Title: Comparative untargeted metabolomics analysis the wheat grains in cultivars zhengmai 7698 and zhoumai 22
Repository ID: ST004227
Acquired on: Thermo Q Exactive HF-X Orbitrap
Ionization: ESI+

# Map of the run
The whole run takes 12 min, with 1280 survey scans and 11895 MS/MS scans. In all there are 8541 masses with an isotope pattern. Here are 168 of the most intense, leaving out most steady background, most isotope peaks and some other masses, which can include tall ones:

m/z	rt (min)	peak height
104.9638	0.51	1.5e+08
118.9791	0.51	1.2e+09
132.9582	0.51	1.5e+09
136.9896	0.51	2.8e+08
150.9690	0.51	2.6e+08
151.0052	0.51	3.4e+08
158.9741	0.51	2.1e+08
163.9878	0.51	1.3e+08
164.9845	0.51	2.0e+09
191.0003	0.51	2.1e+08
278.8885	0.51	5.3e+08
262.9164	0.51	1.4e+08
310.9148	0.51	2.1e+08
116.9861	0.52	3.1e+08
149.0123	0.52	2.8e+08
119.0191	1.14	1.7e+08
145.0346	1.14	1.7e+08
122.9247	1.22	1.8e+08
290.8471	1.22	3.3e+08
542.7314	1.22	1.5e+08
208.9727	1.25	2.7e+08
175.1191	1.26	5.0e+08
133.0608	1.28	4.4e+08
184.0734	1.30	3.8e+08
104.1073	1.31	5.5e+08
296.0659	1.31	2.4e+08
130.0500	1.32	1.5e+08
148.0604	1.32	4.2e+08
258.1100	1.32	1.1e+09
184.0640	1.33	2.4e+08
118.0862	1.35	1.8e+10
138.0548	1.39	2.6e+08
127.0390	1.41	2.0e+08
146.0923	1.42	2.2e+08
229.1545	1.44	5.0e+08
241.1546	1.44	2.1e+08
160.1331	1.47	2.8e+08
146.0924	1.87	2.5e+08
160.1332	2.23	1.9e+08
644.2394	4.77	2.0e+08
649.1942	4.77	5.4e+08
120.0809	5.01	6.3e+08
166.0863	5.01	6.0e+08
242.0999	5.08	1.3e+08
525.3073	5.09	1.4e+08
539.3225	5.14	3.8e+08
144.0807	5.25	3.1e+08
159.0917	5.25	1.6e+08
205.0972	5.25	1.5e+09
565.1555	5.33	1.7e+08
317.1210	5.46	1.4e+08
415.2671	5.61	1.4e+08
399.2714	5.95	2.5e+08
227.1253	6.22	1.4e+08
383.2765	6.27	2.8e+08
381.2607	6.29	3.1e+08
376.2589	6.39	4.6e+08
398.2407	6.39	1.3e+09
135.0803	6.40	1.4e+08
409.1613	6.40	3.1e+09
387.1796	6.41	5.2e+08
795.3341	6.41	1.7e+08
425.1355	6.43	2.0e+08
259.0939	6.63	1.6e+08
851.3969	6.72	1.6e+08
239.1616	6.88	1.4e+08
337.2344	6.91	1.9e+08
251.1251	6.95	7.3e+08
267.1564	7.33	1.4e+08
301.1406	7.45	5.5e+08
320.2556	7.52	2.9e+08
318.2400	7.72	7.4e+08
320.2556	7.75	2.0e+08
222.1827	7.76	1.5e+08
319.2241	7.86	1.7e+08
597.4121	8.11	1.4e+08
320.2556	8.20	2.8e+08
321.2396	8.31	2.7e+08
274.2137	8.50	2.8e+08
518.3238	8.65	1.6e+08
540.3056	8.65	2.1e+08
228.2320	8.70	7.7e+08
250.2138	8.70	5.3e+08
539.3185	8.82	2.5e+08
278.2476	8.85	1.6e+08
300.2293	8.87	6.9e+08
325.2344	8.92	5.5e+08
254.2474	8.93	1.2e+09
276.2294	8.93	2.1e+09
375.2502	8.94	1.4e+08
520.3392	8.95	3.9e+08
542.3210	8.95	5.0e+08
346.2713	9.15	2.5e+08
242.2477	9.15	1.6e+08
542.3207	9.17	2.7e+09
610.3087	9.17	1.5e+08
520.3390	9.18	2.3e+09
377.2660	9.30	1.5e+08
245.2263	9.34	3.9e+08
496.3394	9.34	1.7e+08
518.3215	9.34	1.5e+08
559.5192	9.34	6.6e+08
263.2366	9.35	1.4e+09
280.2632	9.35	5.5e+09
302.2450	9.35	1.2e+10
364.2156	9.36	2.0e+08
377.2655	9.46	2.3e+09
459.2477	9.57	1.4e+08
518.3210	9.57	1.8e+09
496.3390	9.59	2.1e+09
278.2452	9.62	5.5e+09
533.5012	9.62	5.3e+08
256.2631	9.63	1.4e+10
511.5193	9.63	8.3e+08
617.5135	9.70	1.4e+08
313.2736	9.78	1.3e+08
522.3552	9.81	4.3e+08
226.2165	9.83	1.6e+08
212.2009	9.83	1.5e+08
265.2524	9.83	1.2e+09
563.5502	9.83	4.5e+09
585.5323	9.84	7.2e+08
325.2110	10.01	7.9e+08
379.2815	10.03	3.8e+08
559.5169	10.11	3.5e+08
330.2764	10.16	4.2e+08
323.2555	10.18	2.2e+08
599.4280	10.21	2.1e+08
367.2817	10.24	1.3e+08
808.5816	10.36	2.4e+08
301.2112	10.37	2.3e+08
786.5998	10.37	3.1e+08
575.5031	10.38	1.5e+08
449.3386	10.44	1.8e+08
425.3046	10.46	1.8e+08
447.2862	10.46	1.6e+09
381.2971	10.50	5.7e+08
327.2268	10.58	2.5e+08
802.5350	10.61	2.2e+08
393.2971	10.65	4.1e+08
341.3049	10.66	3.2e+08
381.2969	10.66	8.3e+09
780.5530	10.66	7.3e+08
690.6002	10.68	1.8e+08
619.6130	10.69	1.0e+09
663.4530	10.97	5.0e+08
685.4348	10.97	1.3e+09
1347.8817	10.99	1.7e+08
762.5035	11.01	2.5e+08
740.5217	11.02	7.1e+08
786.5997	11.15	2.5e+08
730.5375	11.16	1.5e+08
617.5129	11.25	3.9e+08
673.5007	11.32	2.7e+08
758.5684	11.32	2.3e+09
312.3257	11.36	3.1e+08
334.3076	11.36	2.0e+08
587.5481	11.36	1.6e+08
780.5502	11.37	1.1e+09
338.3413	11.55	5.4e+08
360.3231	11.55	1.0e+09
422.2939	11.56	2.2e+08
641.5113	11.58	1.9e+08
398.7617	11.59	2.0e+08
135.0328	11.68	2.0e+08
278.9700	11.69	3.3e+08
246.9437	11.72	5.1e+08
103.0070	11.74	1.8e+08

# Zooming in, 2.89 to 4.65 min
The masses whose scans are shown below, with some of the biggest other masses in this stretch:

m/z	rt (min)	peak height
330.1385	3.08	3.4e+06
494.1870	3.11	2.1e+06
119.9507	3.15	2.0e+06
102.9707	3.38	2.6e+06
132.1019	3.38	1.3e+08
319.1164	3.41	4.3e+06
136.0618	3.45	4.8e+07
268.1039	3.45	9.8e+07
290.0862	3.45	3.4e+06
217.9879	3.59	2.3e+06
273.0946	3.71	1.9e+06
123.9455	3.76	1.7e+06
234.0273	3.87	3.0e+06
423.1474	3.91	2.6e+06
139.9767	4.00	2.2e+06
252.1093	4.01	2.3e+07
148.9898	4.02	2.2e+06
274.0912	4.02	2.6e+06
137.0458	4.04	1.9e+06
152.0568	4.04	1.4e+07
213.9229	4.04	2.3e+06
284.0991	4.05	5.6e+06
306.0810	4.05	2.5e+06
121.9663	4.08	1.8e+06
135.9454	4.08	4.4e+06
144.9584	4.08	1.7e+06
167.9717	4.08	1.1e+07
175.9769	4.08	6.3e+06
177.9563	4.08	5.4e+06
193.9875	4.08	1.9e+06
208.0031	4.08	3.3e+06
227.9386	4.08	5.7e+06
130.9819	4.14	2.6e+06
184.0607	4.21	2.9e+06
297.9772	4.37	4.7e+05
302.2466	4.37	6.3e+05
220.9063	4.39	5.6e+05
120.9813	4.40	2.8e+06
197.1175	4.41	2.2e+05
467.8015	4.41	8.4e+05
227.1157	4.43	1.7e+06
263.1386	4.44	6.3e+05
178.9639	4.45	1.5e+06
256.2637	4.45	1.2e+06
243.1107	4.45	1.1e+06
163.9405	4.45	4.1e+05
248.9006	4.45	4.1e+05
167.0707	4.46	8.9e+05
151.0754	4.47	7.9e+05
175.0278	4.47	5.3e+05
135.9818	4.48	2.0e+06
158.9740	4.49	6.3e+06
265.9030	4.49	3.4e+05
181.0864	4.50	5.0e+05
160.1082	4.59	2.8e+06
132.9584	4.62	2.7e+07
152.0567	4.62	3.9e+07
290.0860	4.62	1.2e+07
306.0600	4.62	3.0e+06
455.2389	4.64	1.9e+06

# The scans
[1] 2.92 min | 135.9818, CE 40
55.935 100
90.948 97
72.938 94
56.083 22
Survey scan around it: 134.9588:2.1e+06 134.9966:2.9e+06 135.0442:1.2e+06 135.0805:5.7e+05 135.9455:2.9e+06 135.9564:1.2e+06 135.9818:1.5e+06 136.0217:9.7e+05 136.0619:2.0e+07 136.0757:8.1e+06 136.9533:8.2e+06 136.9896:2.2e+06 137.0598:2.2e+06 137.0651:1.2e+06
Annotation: Likely inorganic or metal-containing ion. Confidence 0.80. The spectrum may be mixed.

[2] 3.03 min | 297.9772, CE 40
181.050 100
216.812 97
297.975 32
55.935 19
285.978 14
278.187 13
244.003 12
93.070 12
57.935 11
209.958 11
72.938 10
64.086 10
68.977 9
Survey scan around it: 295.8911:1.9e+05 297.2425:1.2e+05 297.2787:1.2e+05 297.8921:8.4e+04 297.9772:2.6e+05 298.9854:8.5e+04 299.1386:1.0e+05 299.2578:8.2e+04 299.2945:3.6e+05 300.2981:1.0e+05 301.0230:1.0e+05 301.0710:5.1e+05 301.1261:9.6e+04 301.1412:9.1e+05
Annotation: Likely inorganic or metal-containing ion. A better scan would help confirm this. Confidence 0.78. The spectrum may be mixed.

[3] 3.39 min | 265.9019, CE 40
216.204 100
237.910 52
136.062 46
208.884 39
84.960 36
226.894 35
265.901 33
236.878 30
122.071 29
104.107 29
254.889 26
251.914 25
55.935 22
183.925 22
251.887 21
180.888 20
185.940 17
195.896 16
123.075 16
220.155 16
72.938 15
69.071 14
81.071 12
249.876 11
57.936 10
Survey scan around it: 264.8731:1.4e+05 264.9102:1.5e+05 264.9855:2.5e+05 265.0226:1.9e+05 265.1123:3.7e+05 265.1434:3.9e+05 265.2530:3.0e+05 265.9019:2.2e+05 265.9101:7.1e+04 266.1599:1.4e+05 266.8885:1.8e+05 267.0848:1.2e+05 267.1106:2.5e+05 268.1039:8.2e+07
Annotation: Likely inorganic or metal-containing ion. Confidence 0.80. The spectrum may be mixed.

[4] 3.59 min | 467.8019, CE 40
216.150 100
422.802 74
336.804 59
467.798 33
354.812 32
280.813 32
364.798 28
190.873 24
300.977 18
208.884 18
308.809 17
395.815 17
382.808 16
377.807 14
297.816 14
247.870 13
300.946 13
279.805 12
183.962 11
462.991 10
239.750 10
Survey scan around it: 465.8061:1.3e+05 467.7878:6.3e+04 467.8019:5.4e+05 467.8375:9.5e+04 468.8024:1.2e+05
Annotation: Likely inorganic or metal-containing ion. Confidence 0.80.

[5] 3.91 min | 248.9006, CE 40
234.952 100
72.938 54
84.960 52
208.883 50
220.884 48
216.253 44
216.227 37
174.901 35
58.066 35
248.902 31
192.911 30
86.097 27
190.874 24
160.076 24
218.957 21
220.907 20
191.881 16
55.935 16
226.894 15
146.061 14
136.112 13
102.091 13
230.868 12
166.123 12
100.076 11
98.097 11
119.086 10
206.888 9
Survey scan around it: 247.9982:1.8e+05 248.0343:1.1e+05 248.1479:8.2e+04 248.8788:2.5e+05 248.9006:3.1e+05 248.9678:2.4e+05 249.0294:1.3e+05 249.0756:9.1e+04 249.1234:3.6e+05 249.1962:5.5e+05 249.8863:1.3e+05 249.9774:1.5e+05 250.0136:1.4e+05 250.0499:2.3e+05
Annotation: Likely inorganic or metal-containing ion. Confidence 0.80. The spectrum may be mixed.

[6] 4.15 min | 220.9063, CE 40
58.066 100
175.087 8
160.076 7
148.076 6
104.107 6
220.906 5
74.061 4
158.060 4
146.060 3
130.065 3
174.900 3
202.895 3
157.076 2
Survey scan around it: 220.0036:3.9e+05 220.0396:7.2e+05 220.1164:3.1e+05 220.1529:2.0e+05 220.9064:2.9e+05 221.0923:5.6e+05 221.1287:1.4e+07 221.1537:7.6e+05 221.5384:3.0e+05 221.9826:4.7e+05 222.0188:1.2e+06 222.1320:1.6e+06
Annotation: No annotation. The spectrum may be mixed.

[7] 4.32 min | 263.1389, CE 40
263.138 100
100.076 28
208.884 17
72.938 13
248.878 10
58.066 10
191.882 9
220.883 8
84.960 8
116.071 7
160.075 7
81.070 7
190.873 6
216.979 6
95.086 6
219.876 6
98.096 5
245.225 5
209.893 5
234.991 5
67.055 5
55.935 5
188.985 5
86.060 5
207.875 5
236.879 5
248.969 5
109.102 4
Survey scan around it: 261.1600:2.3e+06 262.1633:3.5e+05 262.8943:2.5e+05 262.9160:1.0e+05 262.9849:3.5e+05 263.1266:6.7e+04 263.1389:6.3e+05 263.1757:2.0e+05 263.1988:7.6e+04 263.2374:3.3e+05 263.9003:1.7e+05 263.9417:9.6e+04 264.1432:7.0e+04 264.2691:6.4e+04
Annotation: By mass alone: 116.071 C5H10NO2+, 109.102 C8H13+, 100.076 C5H10NO+, 98.096 C6H12N+, 95.086 C7H11+, 86.060 C4H8NO+, 81.070 C6H9+, 67.055 C5H7+, 58.066 C3H8N+. The spectrum may be mixed.

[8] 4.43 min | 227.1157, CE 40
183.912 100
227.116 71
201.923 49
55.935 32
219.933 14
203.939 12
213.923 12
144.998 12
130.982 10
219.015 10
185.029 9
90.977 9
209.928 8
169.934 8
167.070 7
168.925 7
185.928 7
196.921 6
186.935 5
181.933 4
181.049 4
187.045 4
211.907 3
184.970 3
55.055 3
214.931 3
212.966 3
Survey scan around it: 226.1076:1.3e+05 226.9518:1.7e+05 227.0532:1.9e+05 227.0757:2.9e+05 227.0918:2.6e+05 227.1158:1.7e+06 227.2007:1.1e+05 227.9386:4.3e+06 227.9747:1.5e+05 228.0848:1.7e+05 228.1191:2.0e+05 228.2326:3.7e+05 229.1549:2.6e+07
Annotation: The ion is C12H16N2NaO+. This ion alone may not settle the call. Much of the strong signal is not assigned to this ion.

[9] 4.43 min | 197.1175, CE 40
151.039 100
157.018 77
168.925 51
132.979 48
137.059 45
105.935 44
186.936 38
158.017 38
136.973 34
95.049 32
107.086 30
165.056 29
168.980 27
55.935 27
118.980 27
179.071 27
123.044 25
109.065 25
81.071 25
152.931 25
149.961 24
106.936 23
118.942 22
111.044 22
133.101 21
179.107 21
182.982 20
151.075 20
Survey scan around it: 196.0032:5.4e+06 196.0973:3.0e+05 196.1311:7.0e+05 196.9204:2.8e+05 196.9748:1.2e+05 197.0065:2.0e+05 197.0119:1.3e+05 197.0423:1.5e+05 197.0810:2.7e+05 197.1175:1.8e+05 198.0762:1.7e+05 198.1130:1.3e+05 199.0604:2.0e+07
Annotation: By mass alone: 133.101 C10H13+, 109.065 C7H9O+, 107.086 C8H11+, 95.049 C6H7O+, 81.071 C6H9+. The spectrum may be mixed.

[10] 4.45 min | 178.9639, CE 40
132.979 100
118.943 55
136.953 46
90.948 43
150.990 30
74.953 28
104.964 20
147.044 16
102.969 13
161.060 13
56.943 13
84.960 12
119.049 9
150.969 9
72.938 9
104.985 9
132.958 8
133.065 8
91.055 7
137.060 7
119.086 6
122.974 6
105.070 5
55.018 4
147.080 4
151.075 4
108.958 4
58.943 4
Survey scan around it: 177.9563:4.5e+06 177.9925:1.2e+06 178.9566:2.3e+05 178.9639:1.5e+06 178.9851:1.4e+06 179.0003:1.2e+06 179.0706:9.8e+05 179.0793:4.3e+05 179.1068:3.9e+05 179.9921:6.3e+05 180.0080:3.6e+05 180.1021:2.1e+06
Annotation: Likely inorganic or metal-containing ion. Confidence 0.80. The spectrum may be mixed.

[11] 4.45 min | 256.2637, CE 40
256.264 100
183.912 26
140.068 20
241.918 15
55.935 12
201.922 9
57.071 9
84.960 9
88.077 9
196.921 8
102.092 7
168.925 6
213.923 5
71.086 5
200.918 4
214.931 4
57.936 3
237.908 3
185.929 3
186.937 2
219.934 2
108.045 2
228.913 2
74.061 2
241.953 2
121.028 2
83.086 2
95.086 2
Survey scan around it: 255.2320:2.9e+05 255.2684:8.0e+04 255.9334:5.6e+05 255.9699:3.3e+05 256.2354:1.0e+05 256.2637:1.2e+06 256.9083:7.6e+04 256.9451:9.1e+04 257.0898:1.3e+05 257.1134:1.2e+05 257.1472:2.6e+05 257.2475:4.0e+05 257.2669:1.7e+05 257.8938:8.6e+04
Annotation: Likely formula C16H33NO ([M+H]+, ion C16H34NO+). The spectrum may be mixed.

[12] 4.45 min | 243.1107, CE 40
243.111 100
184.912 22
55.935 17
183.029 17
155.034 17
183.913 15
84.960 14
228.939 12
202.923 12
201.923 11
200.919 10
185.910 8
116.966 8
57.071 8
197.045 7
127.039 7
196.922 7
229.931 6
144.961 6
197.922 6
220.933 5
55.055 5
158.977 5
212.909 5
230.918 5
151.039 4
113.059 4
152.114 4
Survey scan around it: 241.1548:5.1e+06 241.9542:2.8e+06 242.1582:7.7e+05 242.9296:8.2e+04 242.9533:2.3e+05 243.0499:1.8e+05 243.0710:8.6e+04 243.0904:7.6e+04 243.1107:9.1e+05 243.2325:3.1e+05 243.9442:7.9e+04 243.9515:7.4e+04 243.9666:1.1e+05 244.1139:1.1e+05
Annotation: The ion is C12H16N2NaO2+. This ion alone may not settle the call. The spectrum may be mixed.

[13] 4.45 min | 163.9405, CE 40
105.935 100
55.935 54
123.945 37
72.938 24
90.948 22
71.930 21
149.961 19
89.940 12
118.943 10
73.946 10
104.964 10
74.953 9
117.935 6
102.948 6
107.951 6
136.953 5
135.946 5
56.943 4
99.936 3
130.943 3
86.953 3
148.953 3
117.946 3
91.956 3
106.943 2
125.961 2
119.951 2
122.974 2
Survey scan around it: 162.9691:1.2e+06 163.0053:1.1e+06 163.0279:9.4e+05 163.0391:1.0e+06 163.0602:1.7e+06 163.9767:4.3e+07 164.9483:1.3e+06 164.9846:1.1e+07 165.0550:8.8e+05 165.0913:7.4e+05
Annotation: Likely inorganic or metal-containing ion. Confidence 0.80. The spectrum may be mixed.

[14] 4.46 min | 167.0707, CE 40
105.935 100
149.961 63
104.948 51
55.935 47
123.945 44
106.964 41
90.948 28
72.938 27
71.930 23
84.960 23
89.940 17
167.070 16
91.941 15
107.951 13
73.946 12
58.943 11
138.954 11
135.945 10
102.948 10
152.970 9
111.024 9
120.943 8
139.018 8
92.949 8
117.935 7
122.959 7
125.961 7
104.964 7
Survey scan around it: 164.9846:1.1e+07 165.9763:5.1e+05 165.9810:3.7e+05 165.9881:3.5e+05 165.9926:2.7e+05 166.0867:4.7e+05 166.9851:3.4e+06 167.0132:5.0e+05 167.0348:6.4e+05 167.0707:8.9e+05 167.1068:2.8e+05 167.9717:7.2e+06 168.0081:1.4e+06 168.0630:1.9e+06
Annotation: Likely inorganic or metal-containing ion. Confidence 0.80. The spectrum may be mixed.

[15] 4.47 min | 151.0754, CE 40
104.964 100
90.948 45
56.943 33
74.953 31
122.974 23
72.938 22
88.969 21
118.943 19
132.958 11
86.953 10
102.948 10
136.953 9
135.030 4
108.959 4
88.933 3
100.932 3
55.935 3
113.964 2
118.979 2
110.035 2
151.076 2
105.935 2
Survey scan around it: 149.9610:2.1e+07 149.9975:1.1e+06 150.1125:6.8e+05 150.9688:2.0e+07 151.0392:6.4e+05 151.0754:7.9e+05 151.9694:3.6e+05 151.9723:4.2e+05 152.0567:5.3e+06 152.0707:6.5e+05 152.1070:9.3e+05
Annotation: Likely inorganic or metal-containing ion. Confidence 0.80. The spectrum may be mixed.

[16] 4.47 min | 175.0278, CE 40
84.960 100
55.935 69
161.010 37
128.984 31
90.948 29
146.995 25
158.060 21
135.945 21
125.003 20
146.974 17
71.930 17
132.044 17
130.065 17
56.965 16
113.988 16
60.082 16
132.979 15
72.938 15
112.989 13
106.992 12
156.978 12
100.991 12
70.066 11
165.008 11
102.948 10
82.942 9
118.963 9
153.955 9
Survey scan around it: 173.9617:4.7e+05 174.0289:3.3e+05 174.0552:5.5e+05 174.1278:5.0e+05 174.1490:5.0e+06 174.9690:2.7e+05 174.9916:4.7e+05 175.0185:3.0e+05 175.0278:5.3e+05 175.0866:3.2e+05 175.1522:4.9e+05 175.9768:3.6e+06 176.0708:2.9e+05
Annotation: Likely inorganic or metal-containing ion. Confidence 0.80. The spectrum may be mixed.

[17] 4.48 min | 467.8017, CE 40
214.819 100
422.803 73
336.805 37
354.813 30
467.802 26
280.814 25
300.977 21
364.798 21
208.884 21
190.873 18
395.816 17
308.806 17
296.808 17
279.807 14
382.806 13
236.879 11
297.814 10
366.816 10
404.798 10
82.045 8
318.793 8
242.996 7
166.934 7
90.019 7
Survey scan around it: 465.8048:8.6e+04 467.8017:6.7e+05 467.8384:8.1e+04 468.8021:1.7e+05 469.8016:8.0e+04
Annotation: Likely inorganic or metal-containing ion. Confidence 0.80.

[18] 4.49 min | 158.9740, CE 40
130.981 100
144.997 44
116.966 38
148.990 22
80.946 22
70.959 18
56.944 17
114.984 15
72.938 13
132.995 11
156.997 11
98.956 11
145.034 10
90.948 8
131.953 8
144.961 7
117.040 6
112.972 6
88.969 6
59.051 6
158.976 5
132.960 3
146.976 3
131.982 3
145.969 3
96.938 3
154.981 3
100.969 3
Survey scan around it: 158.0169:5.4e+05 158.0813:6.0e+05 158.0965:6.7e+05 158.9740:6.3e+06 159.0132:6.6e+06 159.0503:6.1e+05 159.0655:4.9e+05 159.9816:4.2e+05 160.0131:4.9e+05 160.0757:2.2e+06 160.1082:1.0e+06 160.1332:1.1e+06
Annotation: Likely inorganic or metal-containing ion. Confidence 0.80. The spectrum may be mixed.

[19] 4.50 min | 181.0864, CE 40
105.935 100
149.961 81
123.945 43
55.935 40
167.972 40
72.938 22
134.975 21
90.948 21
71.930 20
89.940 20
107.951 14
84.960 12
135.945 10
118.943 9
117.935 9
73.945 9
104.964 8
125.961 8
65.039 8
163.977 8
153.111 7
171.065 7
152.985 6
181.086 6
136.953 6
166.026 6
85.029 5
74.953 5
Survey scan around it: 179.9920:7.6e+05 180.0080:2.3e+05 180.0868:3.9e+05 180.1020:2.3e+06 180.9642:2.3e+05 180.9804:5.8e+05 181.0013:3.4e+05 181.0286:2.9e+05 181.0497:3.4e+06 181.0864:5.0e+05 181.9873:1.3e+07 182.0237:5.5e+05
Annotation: By mass alone: 85.029 C4H5O2+, 65.039 C5H5+. The spectrum may be mixed.

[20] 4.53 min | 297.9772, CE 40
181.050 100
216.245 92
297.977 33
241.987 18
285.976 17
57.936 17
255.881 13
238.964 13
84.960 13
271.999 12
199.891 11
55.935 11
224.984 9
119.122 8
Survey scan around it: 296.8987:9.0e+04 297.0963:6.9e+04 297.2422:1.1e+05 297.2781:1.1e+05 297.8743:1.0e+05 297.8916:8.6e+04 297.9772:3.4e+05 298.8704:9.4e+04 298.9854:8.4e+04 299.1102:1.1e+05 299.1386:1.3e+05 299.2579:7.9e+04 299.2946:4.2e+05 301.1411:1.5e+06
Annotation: Likely inorganic or metal-containing ion. Confidence 0.80. The spectrum may be mixed.

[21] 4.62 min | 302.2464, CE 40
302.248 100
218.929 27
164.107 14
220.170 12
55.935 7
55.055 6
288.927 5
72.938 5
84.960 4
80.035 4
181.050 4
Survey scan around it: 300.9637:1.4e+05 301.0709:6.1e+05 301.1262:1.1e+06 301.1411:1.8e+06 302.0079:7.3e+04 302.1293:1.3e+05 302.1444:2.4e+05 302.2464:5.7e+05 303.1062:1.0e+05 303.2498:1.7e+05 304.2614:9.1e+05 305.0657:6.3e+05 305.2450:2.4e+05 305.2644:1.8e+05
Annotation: Tentative composition C20H32NO+. A better scan would help confirm this.

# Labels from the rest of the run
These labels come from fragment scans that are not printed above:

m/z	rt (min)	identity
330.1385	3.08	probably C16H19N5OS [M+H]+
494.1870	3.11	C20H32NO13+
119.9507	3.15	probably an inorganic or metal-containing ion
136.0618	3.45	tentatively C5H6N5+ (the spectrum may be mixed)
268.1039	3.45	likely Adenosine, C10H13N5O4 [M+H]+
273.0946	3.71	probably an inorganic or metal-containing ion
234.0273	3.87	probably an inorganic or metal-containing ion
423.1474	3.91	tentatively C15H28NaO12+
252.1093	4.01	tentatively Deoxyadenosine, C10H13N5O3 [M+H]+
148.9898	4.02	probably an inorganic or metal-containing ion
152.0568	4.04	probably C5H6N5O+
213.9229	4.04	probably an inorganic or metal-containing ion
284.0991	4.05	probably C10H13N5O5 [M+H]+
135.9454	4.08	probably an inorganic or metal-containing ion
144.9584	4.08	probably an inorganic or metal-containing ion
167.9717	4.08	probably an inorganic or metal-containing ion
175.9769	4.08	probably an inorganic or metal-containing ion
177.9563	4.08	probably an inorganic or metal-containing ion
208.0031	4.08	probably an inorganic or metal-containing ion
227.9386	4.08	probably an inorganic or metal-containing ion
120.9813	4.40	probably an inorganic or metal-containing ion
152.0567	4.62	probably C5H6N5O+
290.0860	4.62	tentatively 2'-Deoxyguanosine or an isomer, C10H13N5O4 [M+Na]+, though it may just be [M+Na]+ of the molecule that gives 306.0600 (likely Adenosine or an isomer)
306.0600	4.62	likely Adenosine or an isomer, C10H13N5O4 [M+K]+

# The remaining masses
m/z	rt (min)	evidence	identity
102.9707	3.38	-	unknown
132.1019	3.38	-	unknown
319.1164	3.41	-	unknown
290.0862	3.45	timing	probably [M+Na]+ of the molecule that gives 268.1039 (likely Adenosine)
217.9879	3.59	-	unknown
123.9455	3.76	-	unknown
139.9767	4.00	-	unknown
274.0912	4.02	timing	probably [M+Na]+ of the molecule that gives 252.1093 (tentatively Deoxyadenosine)
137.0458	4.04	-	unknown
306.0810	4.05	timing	probably [M+Na]+ of the molecule that gives 284.0991 (C10H13N5O5)
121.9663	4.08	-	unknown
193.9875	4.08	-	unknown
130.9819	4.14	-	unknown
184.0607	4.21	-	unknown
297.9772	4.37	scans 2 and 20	probably an inorganic or metal-containing ion
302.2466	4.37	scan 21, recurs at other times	tentatively C20H32NO+ (perhaps background, or a peak's tail)
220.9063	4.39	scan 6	unknown
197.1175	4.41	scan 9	unknown
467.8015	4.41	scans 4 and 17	probably an inorganic or metal-containing ion
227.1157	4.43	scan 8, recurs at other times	probably C12H16N2NaO+ (the spectrum may be mixed) (perhaps background, or a peak's tail)
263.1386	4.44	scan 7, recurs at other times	unknown (perhaps background, or a peak's tail)
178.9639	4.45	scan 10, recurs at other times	probably an inorganic or metal-containing ion (perhaps background, or a peak's tail)
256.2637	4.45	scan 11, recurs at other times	probably C16H33NO [M+H]+ (the spectrum may be mixed) (perhaps background, or a peak's tail)
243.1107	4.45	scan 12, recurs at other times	probably C12H16N2NaO2+ (the spectrum may be mixed) (perhaps background, or a peak's tail)
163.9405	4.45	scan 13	probably an inorganic or metal-containing ion
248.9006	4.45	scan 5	probably an inorganic or metal-containing ion
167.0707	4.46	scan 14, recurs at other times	probably an inorganic or metal-containing ion (perhaps background, or a peak's tail)
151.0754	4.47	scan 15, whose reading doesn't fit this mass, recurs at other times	unknown (perhaps background, or a peak's tail)
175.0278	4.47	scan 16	probably an inorganic or metal-containing ion
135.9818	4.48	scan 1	probably an inorganic or metal-containing ion
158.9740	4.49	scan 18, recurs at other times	probably an inorganic or metal-containing ion (perhaps background, or a peak's tail)
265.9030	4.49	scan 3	probably an inorganic or metal-containing ion
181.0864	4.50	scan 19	unknown
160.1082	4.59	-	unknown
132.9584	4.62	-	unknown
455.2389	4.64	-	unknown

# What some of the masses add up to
- At 3.45 min, 2 masses probably come from one molecule, likely Adenosine (C10H13N5O4): 268.1039 [M+H]+ and 290.0862 [M+Na]+.
- At 4.01 min, 2 masses probably come from one molecule, tentatively Deoxyadenosine (C10H13N5O3): 252.1093 [M+H]+ and 274.0912 [M+Na]+.
- At 4.05 min, 2 masses probably come from one molecule, C10H13N5O5: 284.0991 [M+H]+ and 306.0810 [M+Na]+.